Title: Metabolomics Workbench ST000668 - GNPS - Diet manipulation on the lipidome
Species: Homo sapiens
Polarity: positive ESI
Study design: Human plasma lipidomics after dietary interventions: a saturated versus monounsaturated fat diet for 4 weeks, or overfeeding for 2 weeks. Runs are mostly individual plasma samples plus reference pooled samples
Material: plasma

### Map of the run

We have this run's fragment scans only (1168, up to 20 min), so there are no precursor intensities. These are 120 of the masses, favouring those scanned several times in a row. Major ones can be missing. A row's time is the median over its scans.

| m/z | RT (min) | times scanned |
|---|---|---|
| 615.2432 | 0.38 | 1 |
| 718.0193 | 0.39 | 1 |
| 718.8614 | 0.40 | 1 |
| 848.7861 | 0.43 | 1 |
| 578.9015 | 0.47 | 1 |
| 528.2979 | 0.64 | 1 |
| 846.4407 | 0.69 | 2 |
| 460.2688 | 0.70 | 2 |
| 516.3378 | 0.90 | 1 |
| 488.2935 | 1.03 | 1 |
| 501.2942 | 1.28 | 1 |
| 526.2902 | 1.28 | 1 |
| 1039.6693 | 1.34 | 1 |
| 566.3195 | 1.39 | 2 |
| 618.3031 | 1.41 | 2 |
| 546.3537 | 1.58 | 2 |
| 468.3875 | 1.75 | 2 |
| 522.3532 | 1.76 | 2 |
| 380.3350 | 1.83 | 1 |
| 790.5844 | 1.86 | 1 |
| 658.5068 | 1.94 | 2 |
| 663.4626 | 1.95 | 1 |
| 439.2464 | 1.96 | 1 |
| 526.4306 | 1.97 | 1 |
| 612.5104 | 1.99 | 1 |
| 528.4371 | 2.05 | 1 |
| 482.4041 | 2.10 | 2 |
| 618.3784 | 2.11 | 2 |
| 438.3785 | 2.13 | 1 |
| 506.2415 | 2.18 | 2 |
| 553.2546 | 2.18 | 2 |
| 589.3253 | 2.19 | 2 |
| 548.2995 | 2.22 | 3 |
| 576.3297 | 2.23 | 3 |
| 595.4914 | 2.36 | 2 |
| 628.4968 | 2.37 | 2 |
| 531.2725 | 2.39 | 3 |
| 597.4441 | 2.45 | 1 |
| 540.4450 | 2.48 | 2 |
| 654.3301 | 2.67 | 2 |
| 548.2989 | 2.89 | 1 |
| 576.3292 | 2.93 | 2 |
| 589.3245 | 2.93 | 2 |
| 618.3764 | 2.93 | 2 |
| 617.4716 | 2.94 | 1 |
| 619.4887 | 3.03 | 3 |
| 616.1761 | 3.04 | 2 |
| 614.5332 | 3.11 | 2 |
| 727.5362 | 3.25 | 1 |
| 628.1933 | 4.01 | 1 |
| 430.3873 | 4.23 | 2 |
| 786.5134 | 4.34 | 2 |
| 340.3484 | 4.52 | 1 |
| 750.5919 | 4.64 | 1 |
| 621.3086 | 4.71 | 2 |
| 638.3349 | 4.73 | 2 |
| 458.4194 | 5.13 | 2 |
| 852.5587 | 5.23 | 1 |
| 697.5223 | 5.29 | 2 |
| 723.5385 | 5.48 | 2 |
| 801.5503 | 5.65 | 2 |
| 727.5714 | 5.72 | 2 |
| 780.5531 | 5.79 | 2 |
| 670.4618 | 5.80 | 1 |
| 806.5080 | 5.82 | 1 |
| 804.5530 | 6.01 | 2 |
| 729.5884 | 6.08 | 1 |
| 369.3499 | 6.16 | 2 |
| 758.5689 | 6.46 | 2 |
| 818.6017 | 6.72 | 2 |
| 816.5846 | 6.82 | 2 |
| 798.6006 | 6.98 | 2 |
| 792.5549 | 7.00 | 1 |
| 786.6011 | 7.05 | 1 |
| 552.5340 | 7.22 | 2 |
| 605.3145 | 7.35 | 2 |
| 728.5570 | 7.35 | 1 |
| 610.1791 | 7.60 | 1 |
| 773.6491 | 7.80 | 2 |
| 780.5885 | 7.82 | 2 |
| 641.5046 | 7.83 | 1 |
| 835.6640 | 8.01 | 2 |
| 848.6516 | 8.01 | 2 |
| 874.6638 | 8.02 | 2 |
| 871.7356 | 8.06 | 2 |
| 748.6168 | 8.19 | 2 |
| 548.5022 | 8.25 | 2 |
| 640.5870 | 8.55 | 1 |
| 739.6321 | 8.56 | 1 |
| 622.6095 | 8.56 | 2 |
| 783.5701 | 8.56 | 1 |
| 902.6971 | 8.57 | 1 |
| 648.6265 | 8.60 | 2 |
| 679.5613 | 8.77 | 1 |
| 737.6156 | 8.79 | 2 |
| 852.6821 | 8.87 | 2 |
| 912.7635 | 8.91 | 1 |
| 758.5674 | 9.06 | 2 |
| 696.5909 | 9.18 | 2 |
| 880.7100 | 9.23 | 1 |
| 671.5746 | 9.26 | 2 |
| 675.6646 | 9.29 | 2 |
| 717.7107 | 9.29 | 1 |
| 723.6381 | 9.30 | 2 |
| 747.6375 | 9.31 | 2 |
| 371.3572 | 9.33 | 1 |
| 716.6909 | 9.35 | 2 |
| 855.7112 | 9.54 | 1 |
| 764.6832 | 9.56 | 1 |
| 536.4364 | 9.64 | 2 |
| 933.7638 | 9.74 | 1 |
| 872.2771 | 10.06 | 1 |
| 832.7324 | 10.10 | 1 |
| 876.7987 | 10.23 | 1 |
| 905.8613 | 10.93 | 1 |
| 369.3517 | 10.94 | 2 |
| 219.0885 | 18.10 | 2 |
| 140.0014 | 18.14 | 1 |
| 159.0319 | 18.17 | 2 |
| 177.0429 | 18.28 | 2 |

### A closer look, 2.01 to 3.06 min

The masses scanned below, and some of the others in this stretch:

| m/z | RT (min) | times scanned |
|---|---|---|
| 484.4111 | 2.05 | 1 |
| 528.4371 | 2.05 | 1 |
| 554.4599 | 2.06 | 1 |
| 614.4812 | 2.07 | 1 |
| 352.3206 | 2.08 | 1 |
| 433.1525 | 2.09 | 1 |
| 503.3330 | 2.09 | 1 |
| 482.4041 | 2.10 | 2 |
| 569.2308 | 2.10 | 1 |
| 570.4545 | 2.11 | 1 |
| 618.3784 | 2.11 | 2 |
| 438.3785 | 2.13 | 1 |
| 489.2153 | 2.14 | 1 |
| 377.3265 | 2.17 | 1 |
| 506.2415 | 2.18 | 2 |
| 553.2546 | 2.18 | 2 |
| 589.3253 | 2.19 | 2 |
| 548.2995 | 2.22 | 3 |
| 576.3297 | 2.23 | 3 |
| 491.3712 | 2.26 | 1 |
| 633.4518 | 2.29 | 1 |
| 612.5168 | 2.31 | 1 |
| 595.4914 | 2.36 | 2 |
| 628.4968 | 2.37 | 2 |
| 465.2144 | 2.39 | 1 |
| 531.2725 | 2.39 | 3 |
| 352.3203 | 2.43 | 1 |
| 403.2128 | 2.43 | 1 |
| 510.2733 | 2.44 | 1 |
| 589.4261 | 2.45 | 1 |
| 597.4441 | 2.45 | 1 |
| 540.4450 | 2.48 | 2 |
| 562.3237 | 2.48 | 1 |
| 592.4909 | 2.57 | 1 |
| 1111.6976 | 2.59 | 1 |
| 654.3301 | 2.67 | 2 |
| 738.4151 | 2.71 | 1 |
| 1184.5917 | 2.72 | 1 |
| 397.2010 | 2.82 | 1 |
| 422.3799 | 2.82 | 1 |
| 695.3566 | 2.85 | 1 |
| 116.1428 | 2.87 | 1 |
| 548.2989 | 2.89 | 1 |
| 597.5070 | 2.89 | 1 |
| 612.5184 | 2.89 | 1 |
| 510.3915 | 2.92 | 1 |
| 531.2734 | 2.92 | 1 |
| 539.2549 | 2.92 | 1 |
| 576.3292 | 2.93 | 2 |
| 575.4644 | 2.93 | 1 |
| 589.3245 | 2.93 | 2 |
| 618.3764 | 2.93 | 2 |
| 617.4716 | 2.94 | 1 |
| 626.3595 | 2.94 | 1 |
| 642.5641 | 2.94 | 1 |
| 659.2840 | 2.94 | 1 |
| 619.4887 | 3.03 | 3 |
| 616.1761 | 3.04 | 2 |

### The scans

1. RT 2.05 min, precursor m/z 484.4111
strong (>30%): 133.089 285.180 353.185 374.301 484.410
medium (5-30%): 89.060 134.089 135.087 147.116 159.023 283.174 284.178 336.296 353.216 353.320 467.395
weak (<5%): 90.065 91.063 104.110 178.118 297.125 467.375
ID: Ion formula probably C25H56NO7+. What was isolated is the M+2 isotope of that ion.

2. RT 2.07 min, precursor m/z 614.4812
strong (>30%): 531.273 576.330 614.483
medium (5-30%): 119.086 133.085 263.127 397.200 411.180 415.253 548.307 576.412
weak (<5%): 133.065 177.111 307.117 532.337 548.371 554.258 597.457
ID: Ion C31H68NO10+, likely [M+NH4]+ of C31H64O10; structure open. Some main peaks are unassigned, so the spectrum may be mixed.

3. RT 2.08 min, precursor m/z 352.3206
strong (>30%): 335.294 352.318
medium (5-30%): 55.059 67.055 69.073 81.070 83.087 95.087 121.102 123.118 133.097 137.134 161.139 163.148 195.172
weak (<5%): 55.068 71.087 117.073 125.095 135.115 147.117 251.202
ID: Ion formula probably C22H42NO2+. Estimated probability 0.80.
Annotated peaks: 67.055 = C5H7+; 71.087 = C5H11+; 81.070 = C6H9+; 83.087 = C6H11+; 95.087 = C7H11+; 121.102 = C9H13+; 123.118 = C9H15+; 125.095 = C8H13O+; 147.117 = C11H15+; 163.148 = C12H19+ loss of C10H23NO2; 251.202 = C16H27O2+ loss of C6H15N; 335.294 = C22H39O2+ loss of NH3; 352.318 = precursor

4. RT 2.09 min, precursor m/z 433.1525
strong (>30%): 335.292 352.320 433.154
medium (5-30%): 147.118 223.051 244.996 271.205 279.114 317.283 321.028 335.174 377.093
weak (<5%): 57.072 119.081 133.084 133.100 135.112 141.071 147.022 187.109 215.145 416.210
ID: Losses from the precursor: C4H8 to 377.093, H3PO4 to 335.174. By mass alone: 147.118 C11H15+. Formula: undetermined. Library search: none.

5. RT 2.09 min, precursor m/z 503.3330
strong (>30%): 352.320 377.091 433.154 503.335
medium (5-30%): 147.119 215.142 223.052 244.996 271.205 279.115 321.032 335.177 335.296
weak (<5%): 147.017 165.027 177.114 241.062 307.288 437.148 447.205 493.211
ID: Composition C25H52KO7+; not identified further. This ion alone may not settle the call. Some main peaks are unassigned, so the spectrum may be mixed.

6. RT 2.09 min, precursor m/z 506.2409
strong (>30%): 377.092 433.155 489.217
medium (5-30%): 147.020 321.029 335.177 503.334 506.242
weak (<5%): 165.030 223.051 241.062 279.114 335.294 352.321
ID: Ion C23H42NO7P2+, likely [M+NH4]+ of C23H38O7P2; structure open. Estimated probability 0.81.
Ranked candidates for C23H38O7P2 [M+NH4]+: CC(C)(C)c1cc(C(C)(C)C)c(OP2OCC3(CO2)COP(=O)(O)OC3)c(C(C)(C)C)c1 (in silico) (18%); other (82%)
Annotated peaks: 147.020 = C5H8O3P+; 321.029 = C11H15O7P2+ loss of C12H27N; 377.092 = C15H23O7P2+ loss of C8H19N; 433.155 = C19H31O7P2+ loss of C4H11N; 489.217 = C23H39O7P2+ loss of NH3; 506.242 = precursor

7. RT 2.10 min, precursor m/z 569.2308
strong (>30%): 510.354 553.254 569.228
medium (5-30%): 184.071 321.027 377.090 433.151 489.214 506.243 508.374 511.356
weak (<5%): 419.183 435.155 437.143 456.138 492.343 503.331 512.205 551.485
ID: Ion formula probably C33H38KO6+. This ion alone may not settle the call. Some main peaks are unassigned, so the spectrum may be mixed.

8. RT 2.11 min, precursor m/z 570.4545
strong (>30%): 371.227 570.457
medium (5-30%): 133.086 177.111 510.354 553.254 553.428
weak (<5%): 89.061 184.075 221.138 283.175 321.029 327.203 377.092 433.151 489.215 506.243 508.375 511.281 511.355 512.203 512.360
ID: Ion C29H64NO9+, likely [M+NH4]+ of C29H60O9; structure open. Estimated probability 0.91.
Ranked candidates for C29H60O9 [M+NH4]+: CCCCCCCCCCCC(C)OCCOCCOCCOCCOCCOCCOCCOCCO (21%); CC(C)CCCCCCCCCCOCCOCCOCCOCCOCCOCCOCCOCCO (4%); CCCCCCCCCCCCCOCCOCCOCCOCCOCCOCCOCCOCCO (4%); other (71%)
Annotated peaks: 89.061 = C4H9O2+; 133.086 = C6H13O3+; 177.111 = C8H17O4+; 283.175 = C12H27O7+; 327.203 = C14H31O8+; 371.227 = C16H35O9+ loss of C13H29N; 553.428 = C29H61O9+ loss of NH3; 570.457 = precursor

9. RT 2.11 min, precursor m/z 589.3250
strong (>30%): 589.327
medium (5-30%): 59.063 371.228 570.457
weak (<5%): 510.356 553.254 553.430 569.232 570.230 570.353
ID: Ion formula probably C35H45N2O6+. This ion alone may not settle the call.

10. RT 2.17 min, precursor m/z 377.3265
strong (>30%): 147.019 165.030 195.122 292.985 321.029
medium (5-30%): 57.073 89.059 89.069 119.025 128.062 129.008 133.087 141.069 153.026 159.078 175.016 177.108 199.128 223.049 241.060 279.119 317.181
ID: Ion C21H45O5+, likely [M+H]+ of C21H44O5; structure open. Some main peaks are unassigned, so the spectrum may be mixed.

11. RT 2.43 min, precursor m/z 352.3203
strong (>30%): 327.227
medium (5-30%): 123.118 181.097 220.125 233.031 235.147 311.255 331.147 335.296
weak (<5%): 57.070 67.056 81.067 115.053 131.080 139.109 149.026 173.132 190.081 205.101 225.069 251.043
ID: Composition C22H42NO2+; not identified further. This scan alone may not settle the call. Some main peaks are unassigned, so the spectrum may be mixed.

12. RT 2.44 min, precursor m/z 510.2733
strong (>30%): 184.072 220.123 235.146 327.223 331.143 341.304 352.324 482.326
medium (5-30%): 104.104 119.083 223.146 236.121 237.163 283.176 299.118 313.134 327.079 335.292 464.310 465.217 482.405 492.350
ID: Losses from the precursor: C2H7N to 465.217. Formula candidates: C23H46NO7P2+, score 0.11. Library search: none.

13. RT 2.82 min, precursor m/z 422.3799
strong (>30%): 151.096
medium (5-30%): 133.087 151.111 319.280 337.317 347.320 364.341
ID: Ion C23H52NO5+, likely [M+NH4]+ of C23H48O5; structure open. This scan alone may not settle the call. Estimated probability 0.83.
Annotated peaks: 151.096 = C6H15O4+; 151.111 = C10H15O+

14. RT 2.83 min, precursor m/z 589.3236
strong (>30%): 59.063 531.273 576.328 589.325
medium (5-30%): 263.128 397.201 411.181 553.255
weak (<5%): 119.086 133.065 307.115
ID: Ion formula probably C35H45N2O6+. This ion alone may not settle the call. Estimated probability 0.77.
Annotated peaks: 119.086 = C9H11+; 263.128 = C15H19O4+; 397.201 = C24H29O5+ loss of C11H16N2O; 411.181 = C24H27O6+ loss of C11H18N2; 531.273 = C33H39O6+ loss of C2H6N2; 589.325 = precursor

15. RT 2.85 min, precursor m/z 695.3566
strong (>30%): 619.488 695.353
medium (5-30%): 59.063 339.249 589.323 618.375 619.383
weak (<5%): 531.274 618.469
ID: Ion formula probably C35H57N2O8P2+. This ion alone may not settle the call. Some main peaks are unassigned, so the spectrum may be mixed.

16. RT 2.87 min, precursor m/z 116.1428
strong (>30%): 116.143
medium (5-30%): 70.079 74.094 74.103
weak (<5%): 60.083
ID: Ion formula probably C7H18N+.

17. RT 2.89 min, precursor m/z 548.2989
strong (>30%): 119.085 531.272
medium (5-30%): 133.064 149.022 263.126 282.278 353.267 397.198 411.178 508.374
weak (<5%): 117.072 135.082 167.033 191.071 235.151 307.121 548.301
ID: Ion C33H42NO6+, likely [M+NH4]+ of C33H38O6; structure open. Estimated probability 0.87.
Annotated peaks: 119.085 = C9H11+; 133.064 = C9H9O+; 149.022 = C8H5O3+; 263.126 = C15H19O4+; 397.198 = C24H29O5+ loss of C9H13NO; 411.178 = C24H27O6+ loss of C9H15N; 531.272 = C33H39O6+ loss of NH3; 548.301 = precursor

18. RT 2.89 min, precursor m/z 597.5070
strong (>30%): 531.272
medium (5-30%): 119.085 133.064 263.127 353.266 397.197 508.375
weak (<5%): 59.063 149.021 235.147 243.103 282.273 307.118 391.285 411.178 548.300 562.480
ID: Ion formula probably C36H69O6+. This ion alone may not settle the call. Some main peaks are unassigned, so the spectrum may be mixed.

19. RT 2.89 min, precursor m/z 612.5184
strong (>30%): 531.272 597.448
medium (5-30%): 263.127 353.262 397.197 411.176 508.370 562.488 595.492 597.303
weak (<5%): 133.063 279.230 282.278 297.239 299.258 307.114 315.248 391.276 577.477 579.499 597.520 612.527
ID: Ion formula probably C36H70NO6+. This spectrum alone may not be enough to confirm it. Some main peaks are unassigned, so the spectrum may be mixed.

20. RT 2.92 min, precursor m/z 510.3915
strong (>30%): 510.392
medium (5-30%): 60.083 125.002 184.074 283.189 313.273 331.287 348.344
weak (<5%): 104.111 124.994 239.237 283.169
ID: Ion C26H57NO6P+, likely [M+H]+ of C26H56NO6P; structure open.

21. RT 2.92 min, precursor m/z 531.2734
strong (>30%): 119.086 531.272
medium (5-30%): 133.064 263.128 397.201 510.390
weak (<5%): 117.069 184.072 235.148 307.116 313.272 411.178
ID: Appears at about the same time as scan 17, and together they fit one molecule, C33H38O6, as [M+NH4]+ there and [M+H]+ here. So this ion is probably C33H39O6+.
Annotated peaks: 119.086 = C9H11+; 133.064 = C9H9O+; 263.128 = C15H19O4+; 397.201 = C24H29O5+ loss of C9H10O; 411.178 = C24H27O6+ loss of C9H12; 531.272 = precursor

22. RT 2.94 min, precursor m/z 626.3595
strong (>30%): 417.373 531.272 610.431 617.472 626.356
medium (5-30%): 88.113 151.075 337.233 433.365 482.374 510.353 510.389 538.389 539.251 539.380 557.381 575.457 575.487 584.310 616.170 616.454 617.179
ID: Losses from the precursor: C3H6 to 584.310. By mass alone: 88.113 C5H14N+. Formula: undetermined. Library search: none.

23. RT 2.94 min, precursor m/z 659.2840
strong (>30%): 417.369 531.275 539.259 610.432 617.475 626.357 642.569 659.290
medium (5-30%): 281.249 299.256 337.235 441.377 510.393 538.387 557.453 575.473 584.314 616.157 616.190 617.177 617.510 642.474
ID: Ion formula probably C33H50NaO8P2+. This ion alone may not settle the call. Some main peaks are unassigned, so the spectrum may be mixed.

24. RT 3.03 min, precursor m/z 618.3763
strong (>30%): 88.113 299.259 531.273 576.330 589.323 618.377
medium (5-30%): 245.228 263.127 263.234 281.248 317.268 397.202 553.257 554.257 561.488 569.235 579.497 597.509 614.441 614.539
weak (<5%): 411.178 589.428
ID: Losses from the precursor: C3H6 to 576.330. By mass alone: 88.113 C5H14N+. Formula: undetermined. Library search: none.

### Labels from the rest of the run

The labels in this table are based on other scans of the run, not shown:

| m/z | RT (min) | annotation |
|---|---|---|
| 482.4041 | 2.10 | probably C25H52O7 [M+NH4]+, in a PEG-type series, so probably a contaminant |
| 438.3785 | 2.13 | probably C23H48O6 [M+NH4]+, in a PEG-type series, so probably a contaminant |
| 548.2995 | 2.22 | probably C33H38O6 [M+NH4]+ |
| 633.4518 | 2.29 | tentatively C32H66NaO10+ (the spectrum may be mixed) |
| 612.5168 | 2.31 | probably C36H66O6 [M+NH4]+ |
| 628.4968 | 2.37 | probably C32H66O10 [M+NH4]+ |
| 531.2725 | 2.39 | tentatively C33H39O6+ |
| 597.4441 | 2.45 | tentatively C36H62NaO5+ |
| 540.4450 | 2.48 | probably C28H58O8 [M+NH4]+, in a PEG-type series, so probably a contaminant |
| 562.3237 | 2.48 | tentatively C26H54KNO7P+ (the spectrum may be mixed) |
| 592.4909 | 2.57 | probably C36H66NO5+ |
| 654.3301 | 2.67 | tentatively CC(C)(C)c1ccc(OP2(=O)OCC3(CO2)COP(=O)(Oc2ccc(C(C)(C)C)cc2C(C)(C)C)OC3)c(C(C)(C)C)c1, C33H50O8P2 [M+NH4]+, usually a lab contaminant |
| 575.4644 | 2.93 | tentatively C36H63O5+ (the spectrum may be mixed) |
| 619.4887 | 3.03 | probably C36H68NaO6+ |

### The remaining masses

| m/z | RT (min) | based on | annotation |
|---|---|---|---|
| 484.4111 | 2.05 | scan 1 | perhaps an isotope peak of C25H56NO7+ |
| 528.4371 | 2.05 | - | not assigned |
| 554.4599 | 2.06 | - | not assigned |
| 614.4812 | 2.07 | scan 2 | probably C31H64O10 [M+NH4]+ (the spectrum may be mixed), in a PEG-type series, so probably a contaminant |
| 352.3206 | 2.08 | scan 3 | tentatively C22H42NO2+ |
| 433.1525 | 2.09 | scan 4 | not assigned |
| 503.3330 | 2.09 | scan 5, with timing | probably [M+K]+ of the molecule that gives 482.4041 (C25H52O7), in a PEG-type series, so probably a contaminant |
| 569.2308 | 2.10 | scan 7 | tentatively C33H38KO6+ (the spectrum may be mixed) |
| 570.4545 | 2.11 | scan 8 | probably C29H60O9 [M+NH4]+, in a PEG-type series, so probably a contaminant |
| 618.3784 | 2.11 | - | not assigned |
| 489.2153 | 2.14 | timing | probably [M+H]+ of the molecule that gives 506.2415 (C23H38O7P2) |
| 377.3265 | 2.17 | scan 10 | probably C21H44O5 [M+H]+ (the spectrum may be mixed) |
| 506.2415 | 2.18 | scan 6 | probably C23H38O7P2 [M+NH4]+ |
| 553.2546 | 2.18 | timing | probably [M+Na]+ of the molecule that gives 548.2995 (C33H38O6) |
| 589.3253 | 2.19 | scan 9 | tentatively C35H45N2O6+ |
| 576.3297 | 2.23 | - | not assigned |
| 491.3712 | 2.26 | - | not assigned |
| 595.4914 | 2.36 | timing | probably [M+H]+ of the molecule that gives 612.5168 (C36H66O6) |
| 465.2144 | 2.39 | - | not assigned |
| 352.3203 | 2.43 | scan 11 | probably C22H42NO2+ (the spectrum may be mixed) |
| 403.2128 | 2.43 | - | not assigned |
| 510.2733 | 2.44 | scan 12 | not assigned |
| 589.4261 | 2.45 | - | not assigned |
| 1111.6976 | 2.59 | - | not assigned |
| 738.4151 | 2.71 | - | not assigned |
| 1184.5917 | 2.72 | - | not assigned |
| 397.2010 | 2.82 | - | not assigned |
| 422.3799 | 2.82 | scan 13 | probably C23H48O5 [M+NH4]+ |
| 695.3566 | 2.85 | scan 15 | tentatively C35H57N2O8P2+ (the spectrum may be mixed) |
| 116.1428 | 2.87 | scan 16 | tentatively C7H18N+ |
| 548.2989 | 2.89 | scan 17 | probably C33H38O6 [M+NH4]+ |
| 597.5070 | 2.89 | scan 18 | tentatively C36H69O6+ (the spectrum may be mixed) |
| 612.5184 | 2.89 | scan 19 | tentatively C36H70NO6+ (the spectrum may be mixed) |
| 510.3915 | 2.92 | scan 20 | probably C26H56NO6P [M+H]+ |
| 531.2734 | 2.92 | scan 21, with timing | probably [M+H]+ of the molecule that gives 548.2989 (C33H38O6) |
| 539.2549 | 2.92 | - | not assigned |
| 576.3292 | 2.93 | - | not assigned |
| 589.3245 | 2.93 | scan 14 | tentatively C35H45N2O6+ |
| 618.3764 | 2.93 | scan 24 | not assigned |
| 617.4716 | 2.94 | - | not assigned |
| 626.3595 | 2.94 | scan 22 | not assigned |
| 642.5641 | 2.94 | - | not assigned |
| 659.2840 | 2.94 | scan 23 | tentatively C33H50NaO8P2+ (the spectrum may be mixed) |
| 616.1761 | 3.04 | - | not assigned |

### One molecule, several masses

- At 2.10 min, 2 masses probably come from one molecule, C25H52O7, in a PEG-type series, so probably a contaminant: 482.4041 [M+NH4]+ and 503.3330 [M+K]+.
- At 2.18 min, 2 masses probably come from one molecule, C23H38O7P2: 506.2415 [M+NH4]+ and 489.2153 [M+H]+.
- At 2.22 min, 2 masses probably come from one molecule, C33H38O6: 548.2995 [M+NH4]+ and 553.2546 [M+Na]+.
- At 2.31 min, 2 masses probably come from one molecule, C36H66O6: 612.5168 [M+NH4]+ and 595.4914 [M+H]+.
- At 2.89 min, 2 masses probably come from one molecule, C33H38O6: 548.2989 [M+NH4]+ and 531.2734 [M+H]+.